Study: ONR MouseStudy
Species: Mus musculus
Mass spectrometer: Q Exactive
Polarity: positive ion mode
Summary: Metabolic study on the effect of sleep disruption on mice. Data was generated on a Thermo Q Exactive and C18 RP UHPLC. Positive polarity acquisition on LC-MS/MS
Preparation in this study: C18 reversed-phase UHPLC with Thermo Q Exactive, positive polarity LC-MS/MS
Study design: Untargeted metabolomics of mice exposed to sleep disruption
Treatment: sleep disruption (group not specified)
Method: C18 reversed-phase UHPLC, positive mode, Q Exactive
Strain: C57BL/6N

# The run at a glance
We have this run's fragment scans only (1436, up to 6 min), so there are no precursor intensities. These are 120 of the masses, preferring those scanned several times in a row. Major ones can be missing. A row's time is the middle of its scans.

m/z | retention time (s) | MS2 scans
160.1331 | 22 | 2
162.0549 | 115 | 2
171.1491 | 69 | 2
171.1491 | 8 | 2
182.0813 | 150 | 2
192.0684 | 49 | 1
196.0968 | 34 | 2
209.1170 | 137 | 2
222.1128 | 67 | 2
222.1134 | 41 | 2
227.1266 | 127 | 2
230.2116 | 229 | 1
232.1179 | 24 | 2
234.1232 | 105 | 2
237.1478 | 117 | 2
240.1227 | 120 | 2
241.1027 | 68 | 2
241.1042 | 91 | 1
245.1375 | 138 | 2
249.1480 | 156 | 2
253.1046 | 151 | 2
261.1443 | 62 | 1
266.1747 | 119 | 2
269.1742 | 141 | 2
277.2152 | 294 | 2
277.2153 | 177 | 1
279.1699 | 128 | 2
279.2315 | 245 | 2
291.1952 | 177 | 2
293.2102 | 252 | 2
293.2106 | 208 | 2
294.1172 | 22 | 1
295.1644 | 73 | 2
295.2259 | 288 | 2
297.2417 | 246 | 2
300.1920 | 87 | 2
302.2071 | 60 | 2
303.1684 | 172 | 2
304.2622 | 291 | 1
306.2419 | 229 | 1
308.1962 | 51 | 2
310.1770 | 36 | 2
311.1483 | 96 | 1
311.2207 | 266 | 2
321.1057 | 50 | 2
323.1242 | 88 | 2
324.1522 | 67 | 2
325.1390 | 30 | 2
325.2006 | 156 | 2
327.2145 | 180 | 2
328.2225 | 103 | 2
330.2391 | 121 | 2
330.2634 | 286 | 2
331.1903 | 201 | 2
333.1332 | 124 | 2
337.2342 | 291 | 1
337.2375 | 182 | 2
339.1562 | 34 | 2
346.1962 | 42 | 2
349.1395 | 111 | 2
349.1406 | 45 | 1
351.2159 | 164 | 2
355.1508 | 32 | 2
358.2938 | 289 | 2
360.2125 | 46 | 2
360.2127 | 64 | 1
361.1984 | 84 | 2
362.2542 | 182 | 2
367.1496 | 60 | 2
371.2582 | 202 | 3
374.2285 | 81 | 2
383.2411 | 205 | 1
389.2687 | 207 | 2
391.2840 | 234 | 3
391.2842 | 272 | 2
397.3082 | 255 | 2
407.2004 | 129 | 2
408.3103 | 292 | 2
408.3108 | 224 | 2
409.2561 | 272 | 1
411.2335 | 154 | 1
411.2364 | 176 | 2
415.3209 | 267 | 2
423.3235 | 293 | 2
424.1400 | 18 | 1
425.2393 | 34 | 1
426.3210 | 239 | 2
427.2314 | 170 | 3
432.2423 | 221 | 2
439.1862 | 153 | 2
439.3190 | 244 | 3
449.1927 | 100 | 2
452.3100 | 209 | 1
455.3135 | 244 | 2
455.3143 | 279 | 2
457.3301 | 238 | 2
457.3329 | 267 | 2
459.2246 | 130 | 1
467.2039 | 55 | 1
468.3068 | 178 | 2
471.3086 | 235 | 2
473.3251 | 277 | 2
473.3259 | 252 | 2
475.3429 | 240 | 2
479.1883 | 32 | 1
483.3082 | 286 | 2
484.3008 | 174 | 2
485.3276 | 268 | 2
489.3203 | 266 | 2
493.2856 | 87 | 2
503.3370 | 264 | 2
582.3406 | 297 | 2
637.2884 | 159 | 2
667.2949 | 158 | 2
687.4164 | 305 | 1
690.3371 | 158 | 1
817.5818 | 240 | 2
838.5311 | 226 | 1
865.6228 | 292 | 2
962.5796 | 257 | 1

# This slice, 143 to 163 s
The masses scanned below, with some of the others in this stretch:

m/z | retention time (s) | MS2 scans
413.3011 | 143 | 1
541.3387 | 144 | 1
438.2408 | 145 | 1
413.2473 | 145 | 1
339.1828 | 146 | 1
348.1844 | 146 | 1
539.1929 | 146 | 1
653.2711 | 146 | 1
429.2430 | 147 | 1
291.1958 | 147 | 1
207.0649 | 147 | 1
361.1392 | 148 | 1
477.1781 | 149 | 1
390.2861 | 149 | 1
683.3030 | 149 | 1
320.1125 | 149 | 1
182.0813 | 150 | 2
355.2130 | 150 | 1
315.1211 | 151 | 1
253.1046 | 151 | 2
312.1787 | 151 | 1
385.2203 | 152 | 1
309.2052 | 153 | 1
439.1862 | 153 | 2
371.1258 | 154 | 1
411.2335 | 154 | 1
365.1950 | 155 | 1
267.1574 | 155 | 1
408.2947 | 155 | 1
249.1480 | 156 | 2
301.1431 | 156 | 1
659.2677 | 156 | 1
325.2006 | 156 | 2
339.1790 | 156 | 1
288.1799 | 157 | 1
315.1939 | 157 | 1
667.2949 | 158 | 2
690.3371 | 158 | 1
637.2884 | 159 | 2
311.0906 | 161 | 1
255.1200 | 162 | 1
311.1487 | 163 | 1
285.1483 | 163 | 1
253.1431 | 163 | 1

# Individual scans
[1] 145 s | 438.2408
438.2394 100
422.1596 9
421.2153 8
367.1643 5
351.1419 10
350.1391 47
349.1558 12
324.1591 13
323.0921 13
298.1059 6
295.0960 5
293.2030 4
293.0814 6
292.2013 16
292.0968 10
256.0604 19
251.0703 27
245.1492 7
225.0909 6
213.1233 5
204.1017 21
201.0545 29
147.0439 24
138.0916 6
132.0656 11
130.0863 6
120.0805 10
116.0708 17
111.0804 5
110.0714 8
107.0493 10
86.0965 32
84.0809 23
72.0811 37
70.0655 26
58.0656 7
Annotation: Likely formula C25H31N3O4 ([M+H]+, ion C25H32N3O4+). A better scan would help confirm this.
Chance of each structure for C25H31N3O4 [M+H]+:
- 0.17 Lunarine, O=C1CCC23C=CC(=O)NCCCCNCCCNC(=O)C=Cc4ccc(c2c4)OC3C1
- 0.13 Dicoumaroyl Spermidine, O=C(C=Cc1ccc(O)cc1)NCCCCNCCCNC(=O)C=Cc1ccc(O)cc1
- 0.03 O=C1CCC23C=CC(=O)NCCCNCCCCNC(=O)C=Cc4ccc(c2c4)OC3C1
- 0.67 not listed
Peaks:
- 58.0656 C3H8N+
- 70.0655 C4H8N+
- 72.0811 C4H10N+
- 84.0809 C5H10N+
- 86.0965 C5H12N+
- 107.0493 C7H7O+
- 110.0714 C5H8N3+
- 111.0804 C7H11O+
- 116.0708 C5H10NO2+
- 120.0805 C8H10N+
- 130.0863 C6H12NO2+
- 132.0656 C5H10NO3+
- 138.0916 C8H12NO+
- 147.0439 C9H7O2+
- 201.0545 C12H9O3+
- 204.1017 C12H14NO2+
- 213.1233 C10H17N2O3+
- 225.0909 C15H13O2+
- 245.1492 C11H21N2O4+ (loss of C14H11N)
- 251.0703 C16H11O3+ (loss of C9H21N3O)
- 256.0604 C14H10NO4+ (loss of C11H22N2)
- 292.0968 C18H14NO3+ (loss of C7H18N2O)
- 292.2013 C16H26N3O2+ (loss of C9H6O2)
- 293.0814 C18H13O4+ (loss of C7H19N3)
- 295.0960 C18H15O4+ (loss of C7H17N3)
- 298.1059 C17H16NO4+ (loss of C8H16N2)
- 324.1591 C20H22NO3+ (loss of C5H10N2O)
- 349.1558 C21H21N2O3+ (loss of C4H11NO)
- 350.1391 C21H20NO4+ (loss of C4H12N2)
- 367.1643 C21H23N2O4+ (loss of C4H9N)
- 438.2394 C25H32N3O4+ (precursor)

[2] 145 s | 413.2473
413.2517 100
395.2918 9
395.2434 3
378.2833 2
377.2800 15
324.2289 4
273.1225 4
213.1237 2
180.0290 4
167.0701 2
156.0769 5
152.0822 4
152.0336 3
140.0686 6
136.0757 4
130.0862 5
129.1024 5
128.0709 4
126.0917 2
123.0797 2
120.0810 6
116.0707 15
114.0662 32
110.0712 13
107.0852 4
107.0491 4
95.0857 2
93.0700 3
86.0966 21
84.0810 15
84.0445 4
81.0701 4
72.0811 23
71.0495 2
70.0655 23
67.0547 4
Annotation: Fragments with one fitting formula: 136.0757 C8H10NO+, 130.0862 C6H12NO2+, 129.1024 C6H13N2O+, 128.0709 C6H10NO2+, 126.0917 C7H12NO+, 120.0810 C8H10N+, 116.0707 C5H10NO2+, 114.0662 C4H8N3O+, 110.0712 C5H8N3+, 107.0852 C8H11+, 107.0491 C7H7O+, 95.0857 C7H11+, 93.0700 C7H9+, 86.0966 C5H12N+, 84.0810 C5H10N+, 84.0445 C4H6NO+, 81.0701 C6H9+, 72.0811 C4H10N+, 71.0495 C4H7O+, 70.0655 C4H8N+, 67.0547 C5H7+. No formula scored well. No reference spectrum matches.

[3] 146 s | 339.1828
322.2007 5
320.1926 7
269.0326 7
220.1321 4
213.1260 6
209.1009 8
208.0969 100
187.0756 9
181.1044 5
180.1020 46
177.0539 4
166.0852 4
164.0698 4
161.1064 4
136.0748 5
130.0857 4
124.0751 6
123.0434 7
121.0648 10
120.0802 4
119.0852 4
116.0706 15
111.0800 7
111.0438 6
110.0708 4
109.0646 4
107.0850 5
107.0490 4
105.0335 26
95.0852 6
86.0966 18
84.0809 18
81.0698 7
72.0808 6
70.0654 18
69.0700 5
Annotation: Fragments with one fitting formula: 121.0648 C8H9O+, 116.0706 C5H10NO2+, 107.0850 C8H11+, 95.0852 C7H11+, 86.0966 C5H12N+, 84.0809 C5H10N+, 81.0698 C6H9+, 72.0808 C4H10N+, 70.0654 C4H8N+, 69.0700 C5H9+. Ranked ion formulas (unconfirmed): C18H28ClN2O2+, score 0.15. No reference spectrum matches.

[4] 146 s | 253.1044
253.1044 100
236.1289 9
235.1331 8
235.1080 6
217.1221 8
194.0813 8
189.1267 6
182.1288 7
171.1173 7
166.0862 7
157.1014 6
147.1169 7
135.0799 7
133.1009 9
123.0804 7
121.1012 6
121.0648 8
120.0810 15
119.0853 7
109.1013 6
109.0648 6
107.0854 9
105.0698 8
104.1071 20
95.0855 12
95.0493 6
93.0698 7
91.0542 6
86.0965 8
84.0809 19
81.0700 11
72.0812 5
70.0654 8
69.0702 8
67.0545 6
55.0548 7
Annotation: Fragments with one fitting formula: 123.0804 C8H11O+, 120.0810 C8H10N+, 109.1013 C8H13+, 109.0648 C7H9O+, 107.0854 C8H11+, 104.1071 C5H14NO+, 95.0855 C7H11+, 95.0493 C6H7O+, 93.0698 C7H9+, 91.0542 C7H7+, 86.0965 C5H12N+, 84.0809 C5H10N+, 81.0700 C6H9+, 70.0654 C4H8N+, 69.0702 C5H9+, 67.0545 C5H7+, 55.0548 C4H7+. No formula scored well. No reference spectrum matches.

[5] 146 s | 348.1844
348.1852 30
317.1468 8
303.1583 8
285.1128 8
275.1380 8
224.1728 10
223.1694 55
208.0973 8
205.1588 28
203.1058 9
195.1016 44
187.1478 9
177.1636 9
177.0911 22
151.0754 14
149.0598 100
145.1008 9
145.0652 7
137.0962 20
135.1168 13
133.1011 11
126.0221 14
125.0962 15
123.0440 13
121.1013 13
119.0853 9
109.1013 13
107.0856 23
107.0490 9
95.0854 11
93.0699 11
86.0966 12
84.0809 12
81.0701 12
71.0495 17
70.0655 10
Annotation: Likely formula C16H29NO5S ([M+H]+, ion C16H30NO5S+). A better scan would help confirm this.
Peaks:
- 70.0655 C4H8N+
- 71.0495 C4H7O+
- 81.0701 C6H9+
- 84.0809 C5H10N+
- 86.0966 C5H12N+
- 93.0699 C7H9+
- 95.0854 C7H11+
- 107.0490 C7H7O+
- 107.0856 C8H11+
- 109.1013 C8H13+
- 119.0853 C9H11+
- 123.0440 C7H7O2+
- 125.0962 C8H13O+
- 126.0221 C2H8NO3S+
- 135.1168 C10H15+
- 137.0962 C9H13O+
- 145.0652 C10H9O+
- 145.1008 C11H13+
- 149.0598 C9H9O2+
- 151.0754 C9H11O2+
- 177.0911 C11H13O2+
- 177.1636 C13H21+ (loss of C3H9NO5S)
- 187.1478 C14H19+
- 195.1016 C11H15O3+
- 203.1058 C13H15O2+
- 205.1588 C14H21O+
- 223.1694 C14H23O2+ (loss of C2H7NO3S)
- 348.1852 C16H30NO5S+ (precursor)

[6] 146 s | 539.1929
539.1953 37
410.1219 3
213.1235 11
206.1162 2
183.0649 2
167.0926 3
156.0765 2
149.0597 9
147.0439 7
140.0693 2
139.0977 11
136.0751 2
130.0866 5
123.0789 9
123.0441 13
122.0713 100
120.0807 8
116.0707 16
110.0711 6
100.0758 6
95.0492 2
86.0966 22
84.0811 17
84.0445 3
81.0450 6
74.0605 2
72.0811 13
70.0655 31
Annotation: Fragments with one fitting formula: 139.0977 C6H11N4+, 130.0866 C6H12NO2+, 123.0441 C7H7O2+, 122.0713 C6H8N3+, 120.0807 C8H10N+, 116.0707 C5H10NO2+, 110.0711 C5H8N3+, 100.0758 C5H10NO+, 86.0966 C5H12N+, 84.0811 C5H10N+, 81.0450 C4H5N2+, 72.0811 C4H10N+, 70.0655 C4H8N+. No formula scored well. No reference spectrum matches.

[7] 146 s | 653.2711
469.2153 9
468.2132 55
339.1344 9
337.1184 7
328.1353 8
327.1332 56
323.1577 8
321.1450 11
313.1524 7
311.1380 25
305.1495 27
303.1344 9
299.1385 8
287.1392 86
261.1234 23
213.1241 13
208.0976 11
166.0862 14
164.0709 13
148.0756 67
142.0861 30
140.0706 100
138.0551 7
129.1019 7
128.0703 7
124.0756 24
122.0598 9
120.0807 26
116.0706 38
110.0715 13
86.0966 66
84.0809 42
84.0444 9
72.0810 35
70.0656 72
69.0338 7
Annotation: Fragments with one fitting formula: 140.0706 C7H10NO2+, 138.0551 C7H8NO2+, 120.0807 C8H10N+, 116.0706 C5H10NO2+, 86.0966 C5H12N+, 84.0809 C5H10N+, 84.0444 C4H6NO+, 72.0810 C4H10N+, 70.0656 C4H8N+, 69.0338 C4H5O+. No formula scored well. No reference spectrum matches.

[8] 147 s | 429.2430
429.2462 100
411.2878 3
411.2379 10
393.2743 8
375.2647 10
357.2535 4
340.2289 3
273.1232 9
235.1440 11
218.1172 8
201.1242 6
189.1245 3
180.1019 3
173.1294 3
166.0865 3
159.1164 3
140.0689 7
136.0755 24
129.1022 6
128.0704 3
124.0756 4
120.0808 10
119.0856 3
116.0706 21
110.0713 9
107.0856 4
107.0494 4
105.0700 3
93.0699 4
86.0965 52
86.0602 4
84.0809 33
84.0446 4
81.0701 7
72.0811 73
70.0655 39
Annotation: Fragments with one fitting formula: 129.1022 C6H13N2O+, 120.0808 C8H10N+, 116.0706 C5H10NO2+, 110.0713 C5H8N3+, 107.0856 C8H11+, 86.0965 C5H12N+, 86.0602 C4H8NO+, 84.0809 C5H10N+, 84.0446 C4H6NO+, 81.0701 C6H9+, 72.0811 C4H10N+, 70.0655 C4H8N+. Ranked ion formulas (unconfirmed): C17H37N2O10+, score 0.10. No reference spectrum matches.

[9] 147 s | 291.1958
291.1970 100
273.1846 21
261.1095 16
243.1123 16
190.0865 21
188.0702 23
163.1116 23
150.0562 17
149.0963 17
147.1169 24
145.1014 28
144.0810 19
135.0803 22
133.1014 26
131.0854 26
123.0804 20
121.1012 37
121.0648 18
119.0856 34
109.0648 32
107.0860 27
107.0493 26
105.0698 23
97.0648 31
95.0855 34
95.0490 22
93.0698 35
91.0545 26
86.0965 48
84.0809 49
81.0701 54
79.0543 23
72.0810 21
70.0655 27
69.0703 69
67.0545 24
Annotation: Mass differences fit H2O to 273.1846. Fragments with one fitting formula: 149.0963 C10H13O+, 147.1169 C11H15+, 145.1014 C11H13+, 131.0854 C10H11+, 123.0804 C8H11O+, 121.0648 C8H9O+, 119.0856 C9H11+, 109.0648 C7H9O+, 107.0860 C8H11+, 107.0493 C7H7O+, 105.0698 C8H9+, 97.0648 C6H9O+, 95.0855 C7H11+, 93.0698 C7H9+, 91.0545 C7H7+, 86.0965 C5H12N+, 84.0809 C5H10N+, 81.0701 C6H9+, 79.0543 C6H7+, 72.0810 C4H10N+, 70.0655 C4H8N+, 69.0703 C5H9+, 67.0545 C5H7+. No formula scored well. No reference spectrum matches.

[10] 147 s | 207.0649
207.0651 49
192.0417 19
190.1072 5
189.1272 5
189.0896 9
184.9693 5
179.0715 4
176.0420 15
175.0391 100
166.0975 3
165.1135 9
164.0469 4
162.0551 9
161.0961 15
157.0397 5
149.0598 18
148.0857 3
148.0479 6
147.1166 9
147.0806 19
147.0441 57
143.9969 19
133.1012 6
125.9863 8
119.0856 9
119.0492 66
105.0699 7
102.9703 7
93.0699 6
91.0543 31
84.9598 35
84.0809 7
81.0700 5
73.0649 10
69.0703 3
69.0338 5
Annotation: [M+H-H2O]+ of C11H12O5, probably Sinapic acid, COc1cc(C=CC(=O)O)cc(OC)c1O. Likely class: Cinnamic acids and derivatives.
Chance of each structure for C11H12O5 [M+H-H2O]+:
- 0.80 Sinapic acid, COc1cc(C=CC(=O)O)cc(OC)c1O
- 0.20 not listed
Peaks:
- 69.0338 C4H5O+ (loss of C7H6O3)
- 91.0543 C7H7+ benzyl/tropylium
- 93.0699 C7H9+ (loss of C4H2O4)
- 105.0699 C8H9+ (loss of C3H2O4)
- 119.0492 C8H7O+ (loss of C3H4O3)
- 119.0856 C9H11+ (loss of C2O4)
- 147.0441 C9H7O2+ coumaroyl acylium
- 149.0598 C9H9O2+ (loss of C2H2O2)
- 175.0391 C10H7O3+ (loss of CH4O)
- 192.0417 C10H8O4+•
- 207.0651 C11H11O4+ (precursor)

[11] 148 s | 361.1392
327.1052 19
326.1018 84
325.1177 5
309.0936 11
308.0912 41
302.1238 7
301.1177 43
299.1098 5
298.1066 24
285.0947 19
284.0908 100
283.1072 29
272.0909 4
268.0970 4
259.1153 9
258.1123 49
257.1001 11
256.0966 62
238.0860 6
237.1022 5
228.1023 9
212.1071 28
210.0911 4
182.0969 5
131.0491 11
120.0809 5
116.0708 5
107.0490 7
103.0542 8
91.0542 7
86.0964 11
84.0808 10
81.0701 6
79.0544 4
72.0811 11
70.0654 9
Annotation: Tentative composition C18H21N2O6+. Another ion of the same compound would help confirm this.
Peaks:
- 70.0654 C4H8N+
- 72.0811 C4H10N+
- 81.0701 C6H9+
- 84.0808 C5H10N+
- 86.0964 C5H12N+
- 91.0542 C7H7+
- 103.0542 C8H7+
- 107.0490 C7H7O+
- 116.0708 C5H10NO2+
- 120.0809 C8H10N+
- 131.0491 C9H7O+
- 182.0969 C13H12N+ (loss of C5H9NO6)
- 210.0911 C14H12NO+ (loss of C4H9NO5)
- 212.1071 C14H14NO+ (loss of C4H7NO5)
- 228.1023 C14H14NO2+ (loss of C4H7NO4)
- 237.1022 C15H13N2O+ (loss of C3H8O5)
- 238.0860 C15H12NO2+ (loss of C3H9NO4)
- 256.0966 C15H14NO3+ (loss of C3H7NO3)
- 258.1123 C15H16NO3+ (loss of C3H5NO3)
- 268.0970 C16H14NO3+ (loss of C2H7NO3)
- 283.1072 C16H15N2O3+ (loss of C2H6O3)
- 284.0908 C16H14NO4+ (loss of C2H7NO2)
- 298.1066 C17H16NO4+ (loss of CH5NO2)
- 301.1177 C16H17N2O4+ (loss of C2H4O2)
- 308.0912 C18H14NO4+ (loss of 2 H2O + NH3)
- 325.1177 C18H17N2O4+ (loss of 2 H2O)
- 326.1018 C18H16NO5+ (loss of H2O + NH3)

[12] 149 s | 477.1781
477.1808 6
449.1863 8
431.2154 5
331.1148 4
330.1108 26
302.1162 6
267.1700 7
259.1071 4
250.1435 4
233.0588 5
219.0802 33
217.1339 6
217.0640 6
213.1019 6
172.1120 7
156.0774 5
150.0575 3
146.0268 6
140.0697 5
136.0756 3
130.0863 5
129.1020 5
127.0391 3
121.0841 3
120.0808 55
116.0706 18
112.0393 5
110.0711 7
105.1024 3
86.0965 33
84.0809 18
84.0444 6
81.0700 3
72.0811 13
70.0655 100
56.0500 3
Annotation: Fragments with one fitting formula: 172.1120 C12H14N+, 130.0863 C6H12NO2+, 120.0808 C8H10N+, 116.0706 C5H10NO2+, 110.0711 C5H8N3+, 86.0965 C5H12N+, 84.0809 C5H10N+, 84.0444 C4H6NO+, 72.0811 C4H10N+, 70.0655 C4H8N+. No formula scored well. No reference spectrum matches.

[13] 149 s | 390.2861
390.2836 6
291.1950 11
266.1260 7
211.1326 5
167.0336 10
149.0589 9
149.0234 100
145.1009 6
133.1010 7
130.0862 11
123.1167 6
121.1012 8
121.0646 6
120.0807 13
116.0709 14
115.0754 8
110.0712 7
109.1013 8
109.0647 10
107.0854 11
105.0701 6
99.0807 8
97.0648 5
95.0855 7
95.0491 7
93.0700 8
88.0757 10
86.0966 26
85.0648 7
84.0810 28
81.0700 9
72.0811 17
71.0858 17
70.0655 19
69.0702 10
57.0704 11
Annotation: Tentative composition C20H40NO6+. A better scan would help confirm this.
Peaks:
- 57.0704 C4H9+
- 69.0702 C5H9+
- 71.0858 C5H11+
- 81.0700 C6H9+
- 85.0648 C5H9O+
- 93.0700 C7H9+
- 95.0491 C6H7O+
- 95.0855 C7H11+
- 97.0648 C6H9O+
- 99.0807 C6H11O+
- 105.0701 C8H9+
- 107.0854 C8H11+
- 109.0647 C7H9O+
- 109.1013 C8H13+
- 115.0754 C6H11O2+
- 121.0646 C8H9O+
- 123.1167 C9H15+
- 145.1009 C11H13+
- 149.0234 C8H5O3+
- 149.0589 C9H9O2+
- 167.0336 C8H7O4+
- 211.1326 C12H19O3+
- 291.1950 C18H27O3+
- 390.2836 C20H40NO6+ (precursor)

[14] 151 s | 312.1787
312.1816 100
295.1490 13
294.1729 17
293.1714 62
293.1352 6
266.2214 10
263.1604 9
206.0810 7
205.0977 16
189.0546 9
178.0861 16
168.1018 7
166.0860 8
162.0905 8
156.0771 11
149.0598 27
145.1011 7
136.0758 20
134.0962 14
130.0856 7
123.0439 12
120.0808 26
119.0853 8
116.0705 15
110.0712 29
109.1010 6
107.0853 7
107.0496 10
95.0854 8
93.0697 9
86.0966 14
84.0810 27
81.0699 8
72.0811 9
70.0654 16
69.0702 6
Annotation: Likely formula C14H27NO5 ([M+Na]+, ion C14H27NNaO5+). Another ion of the same compound would help confirm this.
Peaks:
- 69.0702 C5H9+
- 70.0654 C4H8N+
- 72.0811 C4H10N+
- 81.0699 C6H9+
- 84.0810 C5H10N+
- 86.0966 C5H12N+
- 93.0697 C7H9+
- 95.0854 C7H11+
- 107.0496 C7H7O+
- 107.0853 C8H11+
- 109.1010 C8H13+
- 116.0705 C5H10NO2+ (loss of C9H17NaO3)
- 119.0853 C9H11+
- 120.0808 C8H10N+
- 123.0439 C7H7O2+
- 130.0856 C6H12NO2+ (loss of C8H15NaO3)
- 134.0962 C9H12N+
- 136.0758 C8H10NO+
- 145.1011 C11H13+
- 149.0598 C9H9O2+
- 162.0905 C10H12NO+
- 166.0860 C9H12NO2+
- 168.1018 C9H14NO2+
- 312.1816 C14H27NNaO5+ (precursor)

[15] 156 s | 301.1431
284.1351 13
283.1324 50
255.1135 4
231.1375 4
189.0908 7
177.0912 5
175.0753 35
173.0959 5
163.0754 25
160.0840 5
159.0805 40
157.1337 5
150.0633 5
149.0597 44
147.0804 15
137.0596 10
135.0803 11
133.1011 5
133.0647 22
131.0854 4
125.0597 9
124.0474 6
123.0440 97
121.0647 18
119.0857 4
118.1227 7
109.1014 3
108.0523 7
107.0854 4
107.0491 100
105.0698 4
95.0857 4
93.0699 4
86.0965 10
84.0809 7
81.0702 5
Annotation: Formula only (level 4): ion C18H21O4+; adduct uncertain.
Peaks:
- 81.0702 C6H9+
- 93.0699 C7H9+
- 95.0857 C7H11+
- 105.0698 C8H9+ (loss of C10H12O4)
- 107.0491 C7H7O+ (loss of C11H14O3)
- 119.0857 C9H11+ (loss of C9H10O4)
- 121.0647 C8H9O+ (loss of C10H12O3)
- 123.0440 C7H7O2+ (loss of C11H14O2)
- 125.0597 C7H9O2+ (loss of C11H12O2)
- 133.0647 C9H9O+ (loss of C9H12O3)
- 135.0803 C9H11O+ (loss of C9H10O3)
- 137.0596 C8H9O2+ (loss of C10H12O2)
- 147.0804 C10H11O+ (loss of C8H10O3)
- 149.0597 C9H9O2+ (loss of C9H12O2)
- 159.0805 C11H11O+ (loss of C7H10O3)
- 163.0754 C10H11O2+ (loss of C8H10O2)
- 173.0959 C12H13O+ (loss of C6H8O3)
- 175.0753 C11H11O2+ (loss of C7H10O2)
- 177.0912 C11H13O2+ (loss of C7H8O2)
- 189.0908 C12H13O2+ (loss of C6H8O2)
- 231.1375 C15H19O2+ (loss of C3H2O2)
- 283.1324 C18H19O3+ (loss of H2O)

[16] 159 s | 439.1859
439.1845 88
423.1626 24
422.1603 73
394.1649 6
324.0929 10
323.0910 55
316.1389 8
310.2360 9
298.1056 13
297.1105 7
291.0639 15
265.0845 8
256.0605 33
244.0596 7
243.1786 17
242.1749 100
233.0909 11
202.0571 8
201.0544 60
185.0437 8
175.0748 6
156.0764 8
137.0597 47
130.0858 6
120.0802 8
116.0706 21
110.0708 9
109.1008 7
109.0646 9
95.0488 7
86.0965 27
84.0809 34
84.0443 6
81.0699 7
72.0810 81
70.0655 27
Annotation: Likely formula C24H26N2O6 ([M+H]+, ion C24H27N2O6+). A better scan would help confirm this.
Peaks:
- 70.0655 C4H8N+
- 72.0810 C4H10N+
- 81.0699 C6H9+
- 84.0443 C4H6NO+
- 84.0809 C5H10N+
- 86.0965 C5H12N+
- 95.0488 C6H7O+
- 109.0646 C7H9O+
- 109.1008 C8H13+
- 116.0706 C5H10NO2+
- 120.0802 C8H10N+
- 130.0858 C6H12NO2+
- 137.0597 C8H9O2+
- 175.0748 C11H11O2+
- 185.0437 C8H9O5+
- 201.0544 C12H9O3+
- 233.0909 C12H13N2O3+
- 244.0596 C13H10NO4+ (loss of C11H17NO2)
- 256.0605 C14H10NO4+ (loss of C10H17NO2)
- 265.0845 C17H13O3+ (loss of C7H14N2O3)
- 291.0639 C18H11O4+ (loss of C6H16N2O2)
- 323.0910 C19H15O5+ (loss of C5H12N2O)
- 394.1649 C23H24NO5+ (loss of CH3NO)
- 422.1603 C24H24NO6+ (loss of NH3)
- 439.1845 C24H27N2O6+ (precursor)

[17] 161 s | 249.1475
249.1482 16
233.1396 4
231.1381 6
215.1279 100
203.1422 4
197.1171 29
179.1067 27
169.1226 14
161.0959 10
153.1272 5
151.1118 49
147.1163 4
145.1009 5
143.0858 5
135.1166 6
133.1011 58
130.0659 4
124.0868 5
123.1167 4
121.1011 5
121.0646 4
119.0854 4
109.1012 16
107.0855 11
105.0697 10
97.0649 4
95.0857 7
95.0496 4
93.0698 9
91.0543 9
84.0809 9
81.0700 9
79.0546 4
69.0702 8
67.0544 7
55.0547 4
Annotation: Likely formula C15H20O3 ([M+H]+, ion C15H21O3+).
Peaks:
- 55.0547 C4H7+ (loss of C11H14O3)
- 67.0544 C5H7+ (loss of C10H14O3)
- 69.0702 C5H9+ (loss of C10H12O3)
- 81.0700 C6H9+ (loss of C9H12O3)
- 91.0543 C7H7+ (loss of C8H14O3)
- 93.0698 C7H9+ (loss of C8H12O3)
- 95.0857 C7H11+ (loss of C8H10O3)
- 97.0649 C6H9O+ (loss of C9H12O2)
- 105.0697 C8H9+ (loss of C7H12O3)
- 107.0855 C8H11+ (loss of C7H10O3)
- 109.1012 C8H13+ (loss of C7H8O3)
- 119.0854 C9H11+ (loss of C6H10O3)
- 121.0646 C8H9O+ (loss of C7H12O2)
- 135.1166 C10H15+ (loss of C5H6O3)
- 143.0858 C11H11+ (loss of C4H10O3)
- 145.1009 C11H13+ (loss of C4H8O3)
- 147.1163 C11H15+ (loss of C4H6O3)
- 151.1118 C10H15O+ (loss of C5H6O2)
- 153.1272 C10H17O+ (loss of C5H4O2)
- 161.0959 C11H13O+ (loss of C4H8O2)
- 169.1226 C10H17O2+ (loss of C5H4O)
- 179.1067 C11H15O2+ (loss of C4H6O)
- 197.1171 C11H17O3+ (loss of C4H4)
- 231.1381 C15H19O2+ (loss of H2O)
- 249.1482 C15H21O3+ (precursor)

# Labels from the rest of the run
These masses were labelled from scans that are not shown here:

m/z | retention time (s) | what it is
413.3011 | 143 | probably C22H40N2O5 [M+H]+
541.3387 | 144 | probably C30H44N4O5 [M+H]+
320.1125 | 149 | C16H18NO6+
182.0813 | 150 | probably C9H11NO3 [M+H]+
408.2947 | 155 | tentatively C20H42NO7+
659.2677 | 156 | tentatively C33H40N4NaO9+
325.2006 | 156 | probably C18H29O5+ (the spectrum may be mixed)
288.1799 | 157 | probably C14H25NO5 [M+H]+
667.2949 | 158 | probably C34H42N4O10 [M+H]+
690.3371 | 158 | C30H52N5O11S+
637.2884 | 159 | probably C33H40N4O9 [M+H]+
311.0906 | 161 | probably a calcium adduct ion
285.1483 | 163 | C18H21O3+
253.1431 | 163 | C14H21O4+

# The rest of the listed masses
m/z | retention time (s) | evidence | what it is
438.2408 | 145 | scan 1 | probably C25H31N3O4 [M+H]+
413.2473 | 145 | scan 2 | not assigned
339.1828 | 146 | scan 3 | not assigned
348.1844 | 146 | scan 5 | probably C16H29NO5S [M+H]+
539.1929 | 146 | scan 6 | not assigned
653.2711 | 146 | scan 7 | not assigned
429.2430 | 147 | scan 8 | not assigned
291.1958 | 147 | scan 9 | not assigned
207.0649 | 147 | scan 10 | likely Sinapic acid, C11H12O5 [M+H-H2O]+
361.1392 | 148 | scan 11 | tentatively C18H21N2O6+
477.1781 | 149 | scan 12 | not assigned
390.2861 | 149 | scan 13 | tentatively C20H40NO6+
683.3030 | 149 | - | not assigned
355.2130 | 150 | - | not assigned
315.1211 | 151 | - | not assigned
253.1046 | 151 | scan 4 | not assigned
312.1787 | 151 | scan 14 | probably C14H27NO5 [M+Na]+
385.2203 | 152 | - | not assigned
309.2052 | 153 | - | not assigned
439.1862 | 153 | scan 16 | probably C24H26N2O6 [M+H]+
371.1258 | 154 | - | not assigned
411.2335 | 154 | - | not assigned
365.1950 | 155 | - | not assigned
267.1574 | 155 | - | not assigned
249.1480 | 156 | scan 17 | probably C15H20O3 [M+H]+
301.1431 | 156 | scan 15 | C18H21O4+
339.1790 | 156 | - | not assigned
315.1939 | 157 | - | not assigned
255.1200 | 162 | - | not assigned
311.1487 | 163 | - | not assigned